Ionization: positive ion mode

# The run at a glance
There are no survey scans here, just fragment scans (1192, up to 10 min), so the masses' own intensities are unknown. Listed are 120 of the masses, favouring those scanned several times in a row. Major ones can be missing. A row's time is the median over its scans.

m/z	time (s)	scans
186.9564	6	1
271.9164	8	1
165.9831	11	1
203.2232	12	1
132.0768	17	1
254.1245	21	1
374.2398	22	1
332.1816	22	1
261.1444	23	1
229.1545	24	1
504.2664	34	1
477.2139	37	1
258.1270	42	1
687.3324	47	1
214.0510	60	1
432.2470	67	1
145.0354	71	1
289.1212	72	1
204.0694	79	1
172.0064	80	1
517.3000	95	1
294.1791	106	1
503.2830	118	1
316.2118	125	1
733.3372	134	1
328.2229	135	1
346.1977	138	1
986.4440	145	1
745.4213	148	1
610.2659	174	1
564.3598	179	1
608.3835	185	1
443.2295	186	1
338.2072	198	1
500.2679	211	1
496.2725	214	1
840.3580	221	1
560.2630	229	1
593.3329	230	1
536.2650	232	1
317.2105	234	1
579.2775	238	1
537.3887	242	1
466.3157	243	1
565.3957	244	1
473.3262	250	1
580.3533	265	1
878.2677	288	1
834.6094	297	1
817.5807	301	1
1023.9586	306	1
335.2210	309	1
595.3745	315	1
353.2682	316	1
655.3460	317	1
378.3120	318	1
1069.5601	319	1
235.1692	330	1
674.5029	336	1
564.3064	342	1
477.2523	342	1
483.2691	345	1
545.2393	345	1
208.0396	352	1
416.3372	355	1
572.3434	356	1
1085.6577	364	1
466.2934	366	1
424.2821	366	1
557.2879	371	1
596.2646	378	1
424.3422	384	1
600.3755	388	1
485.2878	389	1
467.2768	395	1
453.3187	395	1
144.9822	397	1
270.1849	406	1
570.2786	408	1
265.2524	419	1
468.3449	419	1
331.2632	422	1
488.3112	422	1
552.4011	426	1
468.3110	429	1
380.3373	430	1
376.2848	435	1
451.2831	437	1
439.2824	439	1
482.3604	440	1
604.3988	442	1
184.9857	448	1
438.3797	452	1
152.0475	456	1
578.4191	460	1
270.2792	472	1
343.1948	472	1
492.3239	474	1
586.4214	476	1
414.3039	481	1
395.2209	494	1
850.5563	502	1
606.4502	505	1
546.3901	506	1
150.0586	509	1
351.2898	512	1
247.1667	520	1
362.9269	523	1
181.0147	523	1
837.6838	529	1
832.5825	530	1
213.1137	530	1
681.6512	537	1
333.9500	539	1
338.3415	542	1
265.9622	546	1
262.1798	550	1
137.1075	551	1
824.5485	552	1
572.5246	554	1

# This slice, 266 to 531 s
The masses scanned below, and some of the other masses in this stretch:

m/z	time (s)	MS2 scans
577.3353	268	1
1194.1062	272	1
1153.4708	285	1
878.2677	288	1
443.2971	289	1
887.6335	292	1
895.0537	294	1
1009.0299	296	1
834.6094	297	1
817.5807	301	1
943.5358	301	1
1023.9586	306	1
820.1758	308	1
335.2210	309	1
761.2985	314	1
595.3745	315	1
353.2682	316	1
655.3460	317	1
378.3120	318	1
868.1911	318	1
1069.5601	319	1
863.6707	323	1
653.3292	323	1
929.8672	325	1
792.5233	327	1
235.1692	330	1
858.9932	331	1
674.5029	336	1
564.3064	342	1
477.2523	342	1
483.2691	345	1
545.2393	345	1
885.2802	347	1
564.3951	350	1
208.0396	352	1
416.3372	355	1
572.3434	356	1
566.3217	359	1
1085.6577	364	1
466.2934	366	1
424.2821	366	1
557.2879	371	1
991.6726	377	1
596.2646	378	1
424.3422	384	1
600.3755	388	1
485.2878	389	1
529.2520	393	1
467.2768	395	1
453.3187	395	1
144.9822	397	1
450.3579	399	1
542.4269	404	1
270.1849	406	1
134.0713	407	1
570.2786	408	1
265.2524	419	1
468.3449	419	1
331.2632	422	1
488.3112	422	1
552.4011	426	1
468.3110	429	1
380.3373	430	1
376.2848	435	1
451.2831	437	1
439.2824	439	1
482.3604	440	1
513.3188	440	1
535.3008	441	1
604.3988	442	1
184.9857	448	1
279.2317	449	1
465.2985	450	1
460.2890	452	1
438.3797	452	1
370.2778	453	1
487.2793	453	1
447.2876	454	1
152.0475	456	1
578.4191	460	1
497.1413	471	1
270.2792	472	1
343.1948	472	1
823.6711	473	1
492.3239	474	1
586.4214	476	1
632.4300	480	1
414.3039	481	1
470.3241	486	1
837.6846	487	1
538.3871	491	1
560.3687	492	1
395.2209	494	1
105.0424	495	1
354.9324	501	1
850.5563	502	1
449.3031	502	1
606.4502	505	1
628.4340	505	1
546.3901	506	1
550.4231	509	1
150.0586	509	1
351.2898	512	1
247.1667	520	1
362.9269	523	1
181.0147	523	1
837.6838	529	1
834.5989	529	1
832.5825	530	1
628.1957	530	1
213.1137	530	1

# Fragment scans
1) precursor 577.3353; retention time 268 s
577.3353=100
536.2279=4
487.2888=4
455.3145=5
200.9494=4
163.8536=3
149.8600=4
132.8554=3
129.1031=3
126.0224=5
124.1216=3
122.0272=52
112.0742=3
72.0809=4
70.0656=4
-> Small ions: 129.1031 C6H13N2O+, 72.0809 C4H10N+, 70.0656 C4H8N+.

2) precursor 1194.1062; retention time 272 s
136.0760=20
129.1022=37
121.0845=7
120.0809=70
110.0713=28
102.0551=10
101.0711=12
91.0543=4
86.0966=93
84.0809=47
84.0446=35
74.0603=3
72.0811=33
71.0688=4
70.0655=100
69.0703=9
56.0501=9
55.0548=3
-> Small ions: 136.0760 C8H10NO+, 129.1022 C6H13N2O+, 120.0809 C8H10N+, 110.0713 C5H8N3+, 102.0551 C4H8NO2+, 101.0711 C4H9N2O+, 86.0966 C5H12N+, 84.0809 C5H10N+, 84.0446 C4H6NO+, 72.0811 C4H10N+, 70.0655 C4H8N+, 69.0703 C5H9+, 56.0501 C3H6N+. Commonly read as 136.0760 (tyrosine immonium), 120.0809 (phenylalanine immonium), 110.0713 (histidine immonium), though other structures fit.

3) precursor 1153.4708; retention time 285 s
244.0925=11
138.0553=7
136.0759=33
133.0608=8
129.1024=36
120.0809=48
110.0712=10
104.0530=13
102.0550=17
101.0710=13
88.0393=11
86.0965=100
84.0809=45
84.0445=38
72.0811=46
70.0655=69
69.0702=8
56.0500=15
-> Small ions: 138.0553 C7H8NO2+, 136.0759 C8H10NO+, 129.1024 C6H13N2O+, 120.0809 C8H10N+, 110.0712 C5H8N3+, 102.0550 C4H8NO2+, 101.0710 C4H9N2O+, 88.0393 C3H6NO2+, 86.0965 C5H12N+, 84.0809 C5H10N+, 84.0445 C4H6NO+, 72.0811 C4H10N+, 70.0655 C4H8N+, 69.0702 C5H9+, 56.0500 C3H6N+. Commonly read as 136.0759 (tyrosine immonium), 120.0809 (phenylalanine immonium), 86.0965 (leucine or isoleucine immonium), though other structures fit.

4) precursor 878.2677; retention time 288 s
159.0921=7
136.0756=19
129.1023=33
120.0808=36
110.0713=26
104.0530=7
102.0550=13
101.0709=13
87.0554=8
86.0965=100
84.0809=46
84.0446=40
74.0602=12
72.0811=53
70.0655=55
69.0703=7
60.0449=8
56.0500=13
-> Small ions: 159.0921 C10H11N2+, 129.1023 C6H13N2O+, 120.0808 C8H10N+, 110.0713 C5H8N3+, 102.0550 C4H8NO2+, 101.0709 C4H9N2O+, 87.0554 C3H7N2O+, 86.0965 C5H12N+, 84.0809 C5H10N+, 84.0446 C4H6NO+, 74.0602 C3H8NO+, 72.0811 C4H10N+, 70.0655 C4H8N+, 69.0703 C5H9+, 60.0449 C2H6NO+, 56.0500 C3H6N+. Commonly read as 120.0808 (phenylalanine immonium), 110.0713 (histidine immonium), 86.0965 (leucine or isoleucine immonium), though other structures fit.

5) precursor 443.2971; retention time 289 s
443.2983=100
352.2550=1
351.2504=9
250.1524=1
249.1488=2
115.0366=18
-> No confident match or formula.

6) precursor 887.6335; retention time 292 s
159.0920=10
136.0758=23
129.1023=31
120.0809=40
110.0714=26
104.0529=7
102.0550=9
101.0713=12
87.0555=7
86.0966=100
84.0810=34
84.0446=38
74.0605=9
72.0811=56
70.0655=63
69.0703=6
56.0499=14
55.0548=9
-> Small ions: 159.0920 C10H11N2+, 136.0758 C8H10NO+, 129.1023 C6H13N2O+, 120.0809 C8H10N+, 110.0714 C5H8N3+, 102.0550 C4H8NO2+, 101.0713 C4H9N2O+, 87.0555 C3H7N2O+, 86.0966 C5H12N+, 84.0810 C5H10N+, 84.0446 C4H6NO+, 74.0605 C3H8NO+, 72.0811 C4H10N+, 70.0655 C4H8N+, 69.0703 C5H9+, 56.0499 C3H6N+, 55.0548 C4H7+. Commonly read as 136.0758 (tyrosine immonium), 120.0809 (phenylalanine immonium), 110.0714 (histidine immonium), though other structures fit.

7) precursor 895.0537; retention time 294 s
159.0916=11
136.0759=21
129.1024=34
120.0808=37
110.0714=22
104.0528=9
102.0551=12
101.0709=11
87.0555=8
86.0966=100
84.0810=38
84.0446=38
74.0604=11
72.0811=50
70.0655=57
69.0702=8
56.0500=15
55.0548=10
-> Small ions: 159.0916 C10H11N2+, 136.0759 C8H10NO+, 129.1024 C6H13N2O+, 120.0808 C8H10N+, 110.0714 C5H8N3+, 102.0551 C4H8NO2+, 101.0709 C4H9N2O+, 87.0555 C3H7N2O+, 86.0966 C5H12N+, 84.0810 C5H10N+, 84.0446 C4H6NO+, 74.0604 C3H8NO+, 72.0811 C4H10N+, 70.0655 C4H8N+, 69.0702 C5H9+, 56.0500 C3H6N+, 55.0548 C4H7+. Commonly read as 136.0759 (tyrosine immonium), 120.0808 (phenylalanine immonium), 110.0714 (histidine immonium), though other structures fit.

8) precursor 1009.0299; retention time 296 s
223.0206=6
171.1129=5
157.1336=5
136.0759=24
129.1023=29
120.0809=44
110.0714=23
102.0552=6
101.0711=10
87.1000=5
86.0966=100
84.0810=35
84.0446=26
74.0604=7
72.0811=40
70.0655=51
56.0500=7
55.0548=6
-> Small ions: 171.1129 C8H15N2O2+, 157.1336 C8H17N2O+, 136.0759 C8H10NO+, 129.1023 C6H13N2O+, 120.0809 C8H10N+, 110.0714 C5H8N3+, 102.0552 C4H8NO2+, 101.0711 C4H9N2O+, 86.0966 C5H12N+, 84.0810 C5H10N+, 84.0446 C4H6NO+, 74.0604 C3H8NO+, 72.0811 C4H10N+, 70.0655 C4H8N+, 56.0500 C3H6N+, 55.0548 C4H7+. Commonly read as 136.0759 (tyrosine immonium), 120.0809 (phenylalanine immonium), 110.0714 (histidine immonium), though other structures fit.

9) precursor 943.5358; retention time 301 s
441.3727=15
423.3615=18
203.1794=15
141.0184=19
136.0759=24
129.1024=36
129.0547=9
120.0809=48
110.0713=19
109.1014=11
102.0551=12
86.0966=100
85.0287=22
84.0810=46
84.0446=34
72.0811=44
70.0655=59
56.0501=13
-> Small ions: 136.0759 C8H10NO+, 129.1024 C6H13N2O+, 129.0547 C6H9O3+, 120.0809 C8H10N+, 110.0713 C5H8N3+, 109.1014 C8H13+, 102.0551 C4H8NO2+, 86.0966 C5H12N+, 85.0287 C4H5O2+, 84.0810 C5H10N+, 84.0446 C4H6NO+, 72.0811 C4H10N+, 70.0655 C4H8N+, 56.0501 C3H6N+. Commonly read as 136.0759 (tyrosine immonium), 120.0809 (phenylalanine immonium), 110.0713 (histidine immonium), though other structures fit.

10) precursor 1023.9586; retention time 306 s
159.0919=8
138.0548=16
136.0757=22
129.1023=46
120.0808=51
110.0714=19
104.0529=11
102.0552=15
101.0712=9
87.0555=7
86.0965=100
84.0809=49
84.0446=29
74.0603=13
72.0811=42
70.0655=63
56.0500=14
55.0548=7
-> Small ions: 159.0919 C10H11N2+, 136.0757 C8H10NO+, 129.1023 C6H13N2O+, 120.0808 C8H10N+, 110.0714 C5H8N3+, 102.0552 C4H8NO2+, 101.0712 C4H9N2O+, 87.0555 C3H7N2O+, 86.0965 C5H12N+, 84.0809 C5H10N+, 84.0446 C4H6NO+, 74.0603 C3H8NO+, 72.0811 C4H10N+, 70.0655 C4H8N+, 56.0500 C3H6N+, 55.0548 C4H7+. Commonly read as 136.0757 (tyrosine immonium), 120.0808 (phenylalanine immonium), 110.0714 (histidine immonium), though other structures fit.

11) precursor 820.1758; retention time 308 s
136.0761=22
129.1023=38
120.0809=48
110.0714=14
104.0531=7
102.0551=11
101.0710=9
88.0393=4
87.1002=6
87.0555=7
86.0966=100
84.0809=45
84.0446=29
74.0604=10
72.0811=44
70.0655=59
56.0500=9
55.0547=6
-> Small ions: 136.0761 C8H10NO+, 129.1023 C6H13N2O+, 120.0809 C8H10N+, 110.0714 C5H8N3+, 102.0551 C4H8NO2+, 101.0710 C4H9N2O+, 87.0555 C3H7N2O+, 86.0966 C5H12N+, 84.0809 C5H10N+, 84.0446 C4H6NO+, 74.0604 C3H8NO+, 72.0811 C4H10N+, 70.0655 C4H8N+, 56.0500 C3H6N+, 55.0547 C4H7+. Commonly read as 136.0761 (tyrosine immonium), 120.0809 (phenylalanine immonium), 86.0966 (leucine or isoleucine immonium), though other structures fit.

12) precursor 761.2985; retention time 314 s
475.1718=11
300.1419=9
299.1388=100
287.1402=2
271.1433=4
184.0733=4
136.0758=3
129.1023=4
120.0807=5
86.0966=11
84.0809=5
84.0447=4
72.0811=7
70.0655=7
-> Tentative composition C39H45N4O12+.
Peaks: 475.1718 C23H27N2O9+ | 299.1388 C17H19N2O3+ | 129.1023 C6H13N2O+ | 120.0807 C8H10N+ | 86.0966 C5H12N+ | 84.0809 C5H10N+ | 72.0811 C4H10N+ | 70.0655 C4H8N+

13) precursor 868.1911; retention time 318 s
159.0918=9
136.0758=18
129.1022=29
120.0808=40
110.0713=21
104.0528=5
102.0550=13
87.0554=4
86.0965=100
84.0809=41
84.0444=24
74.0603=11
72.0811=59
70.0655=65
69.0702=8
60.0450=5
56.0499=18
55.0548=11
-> Small ions: 159.0918 C10H11N2+, 136.0758 C8H10NO+, 129.1022 C6H13N2O+, 120.0808 C8H10N+, 110.0713 C5H8N3+, 102.0550 C4H8NO2+, 86.0965 C5H12N+, 84.0809 C5H10N+, 84.0444 C4H6NO+, 74.0603 C3H8NO+, 72.0811 C4H10N+, 70.0655 C4H8N+, 69.0702 C5H9+, 60.0450 C2H6NO+, 56.0499 C3H6N+, 55.0548 C4H7+. Commonly read as 136.0758 (tyrosine immonium), 120.0808 (phenylalanine immonium), 110.0713 (histidine immonium), though other structures fit.

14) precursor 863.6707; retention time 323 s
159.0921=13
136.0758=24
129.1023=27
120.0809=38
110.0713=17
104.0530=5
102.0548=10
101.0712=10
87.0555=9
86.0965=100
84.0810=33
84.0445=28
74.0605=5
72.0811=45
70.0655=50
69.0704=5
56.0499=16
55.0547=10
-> Small ions: 159.0921 C10H11N2+, 136.0758 C8H10NO+, 129.1023 C6H13N2O+, 120.0809 C8H10N+, 110.0713 C5H8N3+, 102.0548 C4H8NO2+, 101.0712 C4H9N2O+, 87.0555 C3H7N2O+, 86.0965 C5H12N+, 84.0810 C5H10N+, 84.0445 C4H6NO+, 74.0605 C3H8NO+, 72.0811 C4H10N+, 70.0655 C4H8N+, 69.0704 C5H9+, 56.0499 C3H6N+, 55.0547 C4H7+. Commonly read as 136.0758 (tyrosine immonium), 120.0809 (phenylalanine immonium), 110.0713 (histidine immonium), though other structures fit.

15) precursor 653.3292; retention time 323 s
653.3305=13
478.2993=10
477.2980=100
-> Tentative composition C35H50NaO10+.
Peaks: 653.3305 precursor | 477.2980 C29H42NaO4+

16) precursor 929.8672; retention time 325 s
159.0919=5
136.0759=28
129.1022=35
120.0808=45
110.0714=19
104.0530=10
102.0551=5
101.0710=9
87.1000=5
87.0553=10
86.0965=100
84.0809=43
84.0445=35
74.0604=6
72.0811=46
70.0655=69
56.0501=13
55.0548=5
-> Small ions: 159.0919 C10H11N2+, 136.0759 C8H10NO+, 129.1022 C6H13N2O+, 120.0808 C8H10N+, 110.0714 C5H8N3+, 102.0551 C4H8NO2+, 101.0710 C4H9N2O+, 87.0553 C3H7N2O+, 86.0965 C5H12N+, 84.0809 C5H10N+, 84.0445 C4H6NO+, 74.0604 C3H8NO+, 72.0811 C4H10N+, 70.0655 C4H8N+, 56.0501 C3H6N+. Commonly read as 136.0759 (tyrosine immonium), 120.0808 (phenylalanine immonium), 110.0714 (histidine immonium), though other structures fit.

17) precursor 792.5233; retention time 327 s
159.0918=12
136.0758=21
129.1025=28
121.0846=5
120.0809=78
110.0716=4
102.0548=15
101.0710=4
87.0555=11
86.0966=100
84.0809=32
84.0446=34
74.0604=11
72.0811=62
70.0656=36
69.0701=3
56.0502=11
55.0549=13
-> Small ions: 159.0918 C10H11N2+, 136.0758 C8H10NO+, 129.1025 C6H13N2O+, 120.0809 C8H10N+, 102.0548 C4H8NO2+, 87.0555 C3H7N2O+, 86.0966 C5H12N+, 84.0809 C5H10N+, 84.0446 C4H6NO+, 74.0604 C3H8NO+, 72.0811 C4H10N+, 70.0656 C4H8N+, 56.0502 C3H6N+, 55.0549 C4H7+. Commonly read as 136.0758 (tyrosine immonium), 120.0809 (phenylalanine immonium), 86.0966 (leucine or isoleucine immonium), though other structures fit.

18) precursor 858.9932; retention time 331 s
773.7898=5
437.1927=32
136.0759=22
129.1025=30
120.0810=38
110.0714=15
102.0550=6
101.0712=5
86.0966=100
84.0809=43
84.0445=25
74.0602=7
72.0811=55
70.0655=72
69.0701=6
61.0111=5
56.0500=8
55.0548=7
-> Small ions: 136.0759 C8H10NO+, 129.1025 C6H13N2O+, 120.0810 C8H10N+, 110.0714 C5H8N3+, 102.0550 C4H8NO2+, 86.0966 C5H12N+, 84.0809 C5H10N+, 84.0445 C4H6NO+, 74.0602 C3H8NO+, 72.0811 C4H10N+, 70.0655 C4H8N+, 69.0701 C5H9+, 56.0500 C3H6N+, 55.0548 C4H7+. Commonly read as 136.0759 (tyrosine immonium), 120.0810 (phenylalanine immonium), 86.0966 (leucine or isoleucine immonium), though other structures fit.

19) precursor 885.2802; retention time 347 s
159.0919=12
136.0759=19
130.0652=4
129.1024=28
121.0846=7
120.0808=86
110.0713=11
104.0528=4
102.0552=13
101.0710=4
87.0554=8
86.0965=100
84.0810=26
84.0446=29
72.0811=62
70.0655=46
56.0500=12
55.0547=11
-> Small ions: 159.0919 C10H11N2+, 136.0759 C8H10NO+, 129.1024 C6H13N2O+, 120.0808 C8H10N+, 110.0713 C5H8N3+, 102.0552 C4H8NO2+, 87.0554 C3H7N2O+, 86.0965 C5H12N+, 84.0810 C5H10N+, 84.0446 C4H6NO+, 72.0811 C4H10N+, 70.0655 C4H8N+, 56.0500 C3H6N+, 55.0547 C4H7+. Commonly read as 136.0759 (tyrosine immonium), 120.0808 (phenylalanine immonium), 86.0965 (leucine or isoleucine immonium), though other structures fit.

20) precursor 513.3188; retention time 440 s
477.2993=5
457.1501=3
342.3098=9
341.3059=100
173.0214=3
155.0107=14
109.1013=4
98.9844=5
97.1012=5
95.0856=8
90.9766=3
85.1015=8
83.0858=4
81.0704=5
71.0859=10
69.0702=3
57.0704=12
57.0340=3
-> Probably LPG 18:0, C24H49O9P, as [M+H]+.
Peaks: 477.2993 C24H46O7P+ | 341.3059 C21H41O3+ | 155.0107 C3H8O5P+ | 98.9844 H4O4P+ | 97.1012 C7H13+ | 95.0856 C7H11+ | 85.1015 C6H13+ | 81.0704 C6H9+ | 71.0859 C5H11+ | 57.0704 C4H9+

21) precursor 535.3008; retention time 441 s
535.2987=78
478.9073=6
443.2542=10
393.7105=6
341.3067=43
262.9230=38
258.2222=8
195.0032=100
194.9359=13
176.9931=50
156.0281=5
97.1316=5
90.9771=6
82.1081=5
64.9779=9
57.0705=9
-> Comes out with scan 20, and together they fit one molecule, C24H49O9P, as [M+H]+ there and [M+Na]+ here. Tentatively the lipid LPG 18:0 (C24H49O9P, [M+Na]+). This ion alone may not settle the call.
Peaks: 535.2987 precursor | 341.3067 C21H41O3+ | 195.0032 C3H9NaO6P+ | 176.9931 C3H7NaO5P+ | 57.0705 C4H9+

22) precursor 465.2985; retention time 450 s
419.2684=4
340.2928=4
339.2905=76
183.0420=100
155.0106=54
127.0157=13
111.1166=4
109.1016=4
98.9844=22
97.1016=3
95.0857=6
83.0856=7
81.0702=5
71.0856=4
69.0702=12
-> [M+H]+ of C23H45O7P; a weak lead is CCCCCCCCC=CCCCCCCCC(=O)OCC(O)COP(=O)(O)OCC or something close to it. Likely class: Glycerophospholipids.
Peaks: 339.2905 C21H39O3+ | 183.0420 C5H12O5P+ | 155.0106 C3H8O5P+ | 127.0157 C2H8O4P+ | 98.9844 H4O4P+ | 95.0857 C7H11+ | 83.0856 C6H11+ | 81.0702 C6H9+ | 69.0702 C5H9+

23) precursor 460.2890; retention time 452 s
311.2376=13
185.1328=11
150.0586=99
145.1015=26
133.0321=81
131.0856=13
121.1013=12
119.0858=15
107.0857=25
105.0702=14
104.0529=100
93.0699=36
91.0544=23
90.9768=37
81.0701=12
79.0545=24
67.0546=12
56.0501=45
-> Tentatively the lipid FA 22:6 amide of methionine (C27H41NO3S, [M+H]+).
Peaks: 311.2376 C22H31O+ | 185.1328 C14H17+ | 150.0586 C5H12NO2S+ | 145.1015 C11H13+ | 133.0321 C5H9O2S+ | 131.0856 C10H11+ | 121.1013 C9H13+ | 119.0858 C9H11+ | 107.0857 C8H11+ | 105.0702 C8H9+ | 104.0529 C4H10NS+ | 93.0699 C7H9+ | 91.0544 C7H7+ | 81.0701 C6H9+ | 79.0545 C6H7+ | 67.0546 C5H7+ | 56.0501 C3H6N+

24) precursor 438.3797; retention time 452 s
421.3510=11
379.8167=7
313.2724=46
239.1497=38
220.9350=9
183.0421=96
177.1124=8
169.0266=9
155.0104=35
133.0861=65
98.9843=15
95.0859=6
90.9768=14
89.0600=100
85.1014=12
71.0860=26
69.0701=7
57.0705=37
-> [M+NH4]+ of C23H48O6; a weak lead is 2-[2-[2-[2-(2-tridecoxyethoxy)ethoxy]ethoxy]ethoxy]ethanol, CCCCCCCCCCCCCOCCOCCOCCOCCOCCO or something close to it.
Peaks: 421.3510 C23H49O6+ | 239.1497 C10H23O6+ | 95.0859 C7H11+ | 85.1014 C6H13+ | 71.0860 C5H11+ | 69.0701 C5H9+ | 57.0705 C4H9+

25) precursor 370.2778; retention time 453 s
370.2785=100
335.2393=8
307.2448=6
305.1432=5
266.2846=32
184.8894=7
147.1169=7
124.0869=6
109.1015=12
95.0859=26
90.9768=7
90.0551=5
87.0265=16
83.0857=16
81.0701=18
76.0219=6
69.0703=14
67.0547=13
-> Candidate ion formulas, none certain: C21H40NO2S+ 0.38. Small ions: 147.1169 C11H15+, 124.0869 C6H10N3+, 109.1015 C8H13+, 95.0859 C7H11+, 90.0551 C3H8NO2+, 83.0857 C6H11+, 81.0701 C6H9+, 69.0703 C5H9+, 67.0547 C5H7+.

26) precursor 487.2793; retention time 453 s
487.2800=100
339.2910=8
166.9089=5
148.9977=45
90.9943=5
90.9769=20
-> Appears at about the same time as scan 22, and together they fit one molecule, C23H45O7P, as [M+H]+ there and [M+Na]+ here. [M+Na]+ of C23H45O7P; a weak lead is CCCCCCCCC=CCCCCCCCC(=O)OCC(O)COP(=O)(O)OCC or something close to it. Likely class: Glycerophospholipids.
Peaks: 487.2800 precursor | 339.2910 C21H39O3+ | 148.9977 C2H7NaO4P+

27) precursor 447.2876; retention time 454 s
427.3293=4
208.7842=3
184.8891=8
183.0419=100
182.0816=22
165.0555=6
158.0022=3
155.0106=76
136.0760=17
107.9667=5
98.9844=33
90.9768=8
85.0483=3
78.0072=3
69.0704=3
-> Tentative composition C23H44O6P+. This ion alone may not settle the call.
Peaks: 183.0419 C5H12O5P+ | 165.0555 C9H9O3+ | 155.0106 C3H8O5P+ | 98.9844 H4O4P+

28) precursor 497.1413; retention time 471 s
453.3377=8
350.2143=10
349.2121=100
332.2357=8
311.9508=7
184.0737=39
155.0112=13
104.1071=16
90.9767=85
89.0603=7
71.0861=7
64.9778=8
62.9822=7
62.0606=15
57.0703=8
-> Small ions: 104.1071 C5H14NO+, 89.0603 C4H9O2+, 71.0861 C5H11+, 62.0606 C2H8NO+, 57.0703 C4H9+. Commonly read as 104.1071 (choline), though other structures fit.

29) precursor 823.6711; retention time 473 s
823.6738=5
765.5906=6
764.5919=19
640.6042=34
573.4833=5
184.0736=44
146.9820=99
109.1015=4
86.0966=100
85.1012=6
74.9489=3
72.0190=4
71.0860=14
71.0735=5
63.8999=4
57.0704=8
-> Tentative composition C46H93N2NaO6P+.
Peaks: 823.6738 precursor | 765.5906 C42H83N2NaO6P+ | 764.5919 C43H84NNaO6P+ | 640.6042 C43H78NO2+ | 146.9820 C2H5NaO4P+ | 86.0966 C5H12N+ | 85.1012 C6H13+ | 71.0860 C5H11+ | 57.0704 C4H9+

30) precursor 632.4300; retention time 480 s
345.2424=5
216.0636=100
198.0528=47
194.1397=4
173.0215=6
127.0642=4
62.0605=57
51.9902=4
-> Candidate ion formulas, none certain: C33H63NO8P+ 0.48; C32H62N3O7S+ 0.14. Small ions: 62.0605 C2H8NO+.

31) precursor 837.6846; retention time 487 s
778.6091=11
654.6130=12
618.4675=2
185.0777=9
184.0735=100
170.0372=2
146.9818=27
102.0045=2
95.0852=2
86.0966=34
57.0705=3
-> Tentative composition C47H95N2NaO6P+. This scan alone may not settle the call.
Peaks: 778.6091 C44H86NNaO6P+ | 146.9818 C2H5NaO4P+ | 86.0966 C5H12N+

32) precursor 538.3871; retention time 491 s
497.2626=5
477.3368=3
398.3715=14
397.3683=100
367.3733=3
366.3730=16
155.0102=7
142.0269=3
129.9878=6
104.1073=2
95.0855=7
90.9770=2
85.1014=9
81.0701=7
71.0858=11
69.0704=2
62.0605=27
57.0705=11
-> Lipid: LPE 22:0 (C27H56NO7P, [M+H]+).
Peaks: 397.3683 C25H49O3+ | 366.3730 C24H48NO+ | 155.0102 C3H8O5P+ | 95.0855 C7H11+ | 85.1014 C6H13+ | 81.0701 C6H9+ | 71.0858 C5H11+ | 62.0605 C2H8NO+ | 57.0705 C4H9+

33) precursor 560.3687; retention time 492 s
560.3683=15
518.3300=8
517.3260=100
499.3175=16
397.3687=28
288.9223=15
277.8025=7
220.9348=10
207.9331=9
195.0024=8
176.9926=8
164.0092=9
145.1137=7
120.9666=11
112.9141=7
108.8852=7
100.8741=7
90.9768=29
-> Appears at about the same time as scan 32, and the two masses fit one molecule, C27H56NO7P, as [M+H]+ there and [M+Na]+ here. Tentatively the lipid LPE 22:0 (C27H56NO7P, [M+Na]+). This ion alone may not settle the call.
Peaks: 560.3683 precursor | 517.3260 C25H51NaO7P+ | 499.3175 C25H49NaO6P+ | 397.3687 C25H49O3+ | 195.0024 C3H9NaO6P+ | 176.9926 C3H7NaO5P+ | 164.0092 C2H8NNaO4P+

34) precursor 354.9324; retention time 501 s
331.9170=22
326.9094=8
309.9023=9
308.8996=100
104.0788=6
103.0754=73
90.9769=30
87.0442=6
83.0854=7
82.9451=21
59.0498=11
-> Reads as inorganic or metal-containing ion.

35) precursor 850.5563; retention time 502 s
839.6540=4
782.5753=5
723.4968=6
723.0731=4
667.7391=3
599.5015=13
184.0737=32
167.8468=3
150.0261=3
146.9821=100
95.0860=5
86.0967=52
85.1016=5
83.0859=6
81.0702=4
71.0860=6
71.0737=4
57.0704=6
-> Small ions: 86.0967 C5H12N+, 83.0859 C6H11+, 71.0860 C5H11+, 57.0704 C4H9+.

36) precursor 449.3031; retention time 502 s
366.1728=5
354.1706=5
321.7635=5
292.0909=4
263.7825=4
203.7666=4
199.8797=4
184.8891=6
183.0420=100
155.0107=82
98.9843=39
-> Tentative composition C23H46O6P+. This ion alone may not settle the call.
Peaks: 183.0420 C5H12O5P+ | 155.0107 C3H8O5P+ | 98.9843 H4O4P+

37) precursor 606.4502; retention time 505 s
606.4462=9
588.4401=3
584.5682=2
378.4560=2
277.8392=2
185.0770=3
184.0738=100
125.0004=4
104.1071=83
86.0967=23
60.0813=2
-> [M+H]+ of LPC 24:1, C32H64NO7P (rule-based lipid annotation).
Peaks: 606.4462 precursor | 184.0738 C5H15NO4P+ | 104.1071 C5H14NO+ | 86.0967 C5H12N+

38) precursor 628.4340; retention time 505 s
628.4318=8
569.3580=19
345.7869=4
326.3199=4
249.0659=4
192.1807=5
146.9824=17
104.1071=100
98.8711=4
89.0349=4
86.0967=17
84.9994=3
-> Elutes with scan 37, and the two masses fit one molecule, C32H64NO7P, as [M+H]+ there and [M+Na]+ here. Probably LPC 24:1, C32H64NO7P, as [M+Na]+.
Peaks: 628.4318 precursor | 569.3580 C29H55NaO7P+ | 146.9824 C2H5NaO4P+ | 104.1071 C5H14NO+ | 86.0967 C5H12N+

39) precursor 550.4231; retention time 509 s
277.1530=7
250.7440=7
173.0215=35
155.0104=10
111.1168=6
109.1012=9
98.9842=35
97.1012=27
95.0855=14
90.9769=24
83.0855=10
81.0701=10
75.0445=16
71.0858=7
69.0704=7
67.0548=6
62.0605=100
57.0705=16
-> Tentatively the lipid LPE O-24:1 (C29H60NO6P, [M+H]+).
Peaks: 173.0215 C3H10O6P+ | 155.0104 C3H8O5P+ | 111.1168 C8H15+ | 109.1012 C8H13+ | 98.9842 H4O4P+ | 97.1012 C7H13+ | 95.0855 C7H11+ | 83.0855 C6H11+ | 81.0701 C6H9+ | 75.0445 C3H7O2+ | 71.0858 C5H11+ | 69.0704 C5H9+ | 67.0548 C5H7+ | 62.0605 C2H8NO+ | 57.0705 C4H9+

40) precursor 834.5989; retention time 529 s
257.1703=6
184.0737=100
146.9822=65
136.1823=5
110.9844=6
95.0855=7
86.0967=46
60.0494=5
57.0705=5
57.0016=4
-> Tentative composition C46H86NNaO8P+. Likely class: Glycerophospholipids.
Peaks: 146.9822 C2H5NaO4P+ | 95.0855 C7H11+ | 86.0967 C5H12N+ | 57.0705 C4H9+

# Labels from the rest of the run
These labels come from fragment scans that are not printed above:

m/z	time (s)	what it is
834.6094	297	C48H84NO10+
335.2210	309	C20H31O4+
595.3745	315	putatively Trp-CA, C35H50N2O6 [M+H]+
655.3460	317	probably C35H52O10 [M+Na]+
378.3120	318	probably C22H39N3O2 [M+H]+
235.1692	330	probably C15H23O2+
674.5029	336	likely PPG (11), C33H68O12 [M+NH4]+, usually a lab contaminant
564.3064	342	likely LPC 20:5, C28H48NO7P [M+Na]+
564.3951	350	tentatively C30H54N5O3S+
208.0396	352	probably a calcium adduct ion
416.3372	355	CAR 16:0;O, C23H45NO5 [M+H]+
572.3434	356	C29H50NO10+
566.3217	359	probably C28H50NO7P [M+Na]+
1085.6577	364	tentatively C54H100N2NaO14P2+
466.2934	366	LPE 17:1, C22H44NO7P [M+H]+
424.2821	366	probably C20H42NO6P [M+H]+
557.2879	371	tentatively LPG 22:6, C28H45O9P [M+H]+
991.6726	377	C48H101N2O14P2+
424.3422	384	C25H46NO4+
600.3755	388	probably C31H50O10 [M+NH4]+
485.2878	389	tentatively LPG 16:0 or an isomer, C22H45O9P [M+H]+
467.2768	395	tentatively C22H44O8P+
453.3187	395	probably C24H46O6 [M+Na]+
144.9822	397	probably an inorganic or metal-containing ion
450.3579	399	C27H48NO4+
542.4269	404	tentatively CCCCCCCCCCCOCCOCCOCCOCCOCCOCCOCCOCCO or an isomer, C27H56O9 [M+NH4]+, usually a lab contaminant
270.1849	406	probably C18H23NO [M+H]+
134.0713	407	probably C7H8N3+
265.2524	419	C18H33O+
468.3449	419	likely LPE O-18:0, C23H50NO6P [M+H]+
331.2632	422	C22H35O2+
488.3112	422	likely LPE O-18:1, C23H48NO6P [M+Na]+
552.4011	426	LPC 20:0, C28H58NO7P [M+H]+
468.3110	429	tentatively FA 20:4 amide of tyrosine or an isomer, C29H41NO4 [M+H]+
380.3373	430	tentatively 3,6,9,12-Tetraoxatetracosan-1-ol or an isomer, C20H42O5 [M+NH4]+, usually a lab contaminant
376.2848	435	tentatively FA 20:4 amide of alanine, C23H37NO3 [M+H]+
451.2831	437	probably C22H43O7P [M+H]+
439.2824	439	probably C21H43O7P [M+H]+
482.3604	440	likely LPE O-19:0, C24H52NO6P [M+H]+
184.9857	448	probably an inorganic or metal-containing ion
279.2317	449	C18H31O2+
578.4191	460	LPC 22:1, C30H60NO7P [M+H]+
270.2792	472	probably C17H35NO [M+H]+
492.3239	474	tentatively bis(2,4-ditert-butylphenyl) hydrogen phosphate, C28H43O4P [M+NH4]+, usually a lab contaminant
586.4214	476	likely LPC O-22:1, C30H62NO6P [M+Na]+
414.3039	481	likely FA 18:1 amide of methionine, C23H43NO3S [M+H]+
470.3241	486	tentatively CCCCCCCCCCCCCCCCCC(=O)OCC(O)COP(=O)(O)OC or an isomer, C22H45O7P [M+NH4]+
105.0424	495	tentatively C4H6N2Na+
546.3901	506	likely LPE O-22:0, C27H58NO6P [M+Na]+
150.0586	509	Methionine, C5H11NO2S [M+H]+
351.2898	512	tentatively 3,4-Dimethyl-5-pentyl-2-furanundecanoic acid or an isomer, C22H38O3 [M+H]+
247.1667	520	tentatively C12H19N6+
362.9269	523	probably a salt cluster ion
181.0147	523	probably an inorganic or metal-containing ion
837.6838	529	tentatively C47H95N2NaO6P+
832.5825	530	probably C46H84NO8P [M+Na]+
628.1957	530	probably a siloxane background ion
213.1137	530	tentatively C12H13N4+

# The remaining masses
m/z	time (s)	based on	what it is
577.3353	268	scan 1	not assigned
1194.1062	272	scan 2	not assigned
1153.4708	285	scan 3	not assigned
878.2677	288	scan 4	not assigned
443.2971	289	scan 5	not assigned
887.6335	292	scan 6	not assigned
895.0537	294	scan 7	not assigned
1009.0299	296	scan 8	not assigned
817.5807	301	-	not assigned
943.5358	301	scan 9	not assigned
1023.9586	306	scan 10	not assigned
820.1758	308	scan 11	not assigned
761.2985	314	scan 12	tentatively C39H45N4O12+
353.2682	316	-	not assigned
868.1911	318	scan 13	not assigned
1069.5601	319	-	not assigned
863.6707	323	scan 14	not assigned
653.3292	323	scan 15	tentatively C35H50NaO10+
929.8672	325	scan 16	not assigned
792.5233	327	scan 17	not assigned
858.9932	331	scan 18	not assigned
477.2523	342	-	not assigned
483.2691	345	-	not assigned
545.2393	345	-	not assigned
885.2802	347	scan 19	not assigned
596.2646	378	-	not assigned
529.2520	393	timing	probably [M+2Na-H]+ of the molecule that gives 485.2878 (tentatively LPG 16:0 or an isomer)
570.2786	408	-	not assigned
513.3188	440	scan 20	likely LPG 18:0, C24H49O9P [M+H]+
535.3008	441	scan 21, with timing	probably [M+Na]+ of the molecule that gives 513.3188 (likely LPG 18:0)
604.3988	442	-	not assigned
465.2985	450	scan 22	tentatively CCCCCCCCC=CCCCCCCCC(=O)OCC(O)COP(=O)(O)OCC or an isomer, C23H45O7P [M+H]+
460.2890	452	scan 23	tentatively FA 22:6 amide of methionine, C27H41NO3S [M+H]+
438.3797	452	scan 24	tentatively 2-[2-[2-[2-(2-tridecoxyethoxy)ethoxy]ethoxy]ethoxy]ethanol or an isomer, C23H48O6 [M+NH4]+, usually a lab contaminant
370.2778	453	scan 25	not assigned
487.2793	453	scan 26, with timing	probably [M+Na]+ of the molecule that gives 465.2985 (tentatively CCCCCCCCC=CCCCCCCCC(=O)OCC(O)COP(=O)(O)OCC or an isomer)
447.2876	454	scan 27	tentatively C23H44O6P+
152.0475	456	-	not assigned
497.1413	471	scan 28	not assigned
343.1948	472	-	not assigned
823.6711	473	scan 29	tentatively C46H93N2NaO6P+
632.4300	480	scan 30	not assigned
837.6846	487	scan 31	tentatively C47H95N2NaO6P+
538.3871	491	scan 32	LPE 22:0, C27H56NO7P [M+H]+
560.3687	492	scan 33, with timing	probably [M+Na]+ of the molecule that gives 538.3871 (LPE 22:0)
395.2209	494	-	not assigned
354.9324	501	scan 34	probably an inorganic or metal-containing ion
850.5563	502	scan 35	not assigned
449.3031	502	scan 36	tentatively C23H46O6P+
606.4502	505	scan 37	LPC 24:1, C32H64NO7P [M+H]+
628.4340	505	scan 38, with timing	probably [M+Na]+ of the molecule that gives 606.4502 (LPC 24:1)
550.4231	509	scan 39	tentatively LPE O-24:1, C29H60NO6P [M+H]+
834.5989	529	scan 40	tentatively C46H86NNaO8P+

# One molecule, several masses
- At 389 s, 2 masses probably come from one molecule, tentatively LPG 16:0 or an isomer (C22H45O9P): 485.2878 [M+H]+ and 529.2520 [M+2Na-H]+.
- At 440 s, 2 masses probably come from one molecule, likely LPG 18:0 (C24H49O9P): 513.3188 [M+H]+ and 535.3008 [M+Na]+.
- At 450 s, 2 masses probably come from one molecule, tentatively CCCCCCCCC=CCCCCCCCC(=O)OCC(O)COP(=O)(O)OCC or an isomer (C23H45O7P): 465.2985 [M+H]+ and 487.2793 [M+Na]+.
- At 491 s, 2 masses probably come from one molecule, LPE 22:0 (C27H56NO7P): 538.3871 [M+H]+ and 560.3687 [M+Na]+.
- At 505 s, 2 masses probably come from one molecule, LPC 24:1 (C32H64NO7P): 606.4502 [M+H]+ and 628.4340 [M+Na]+.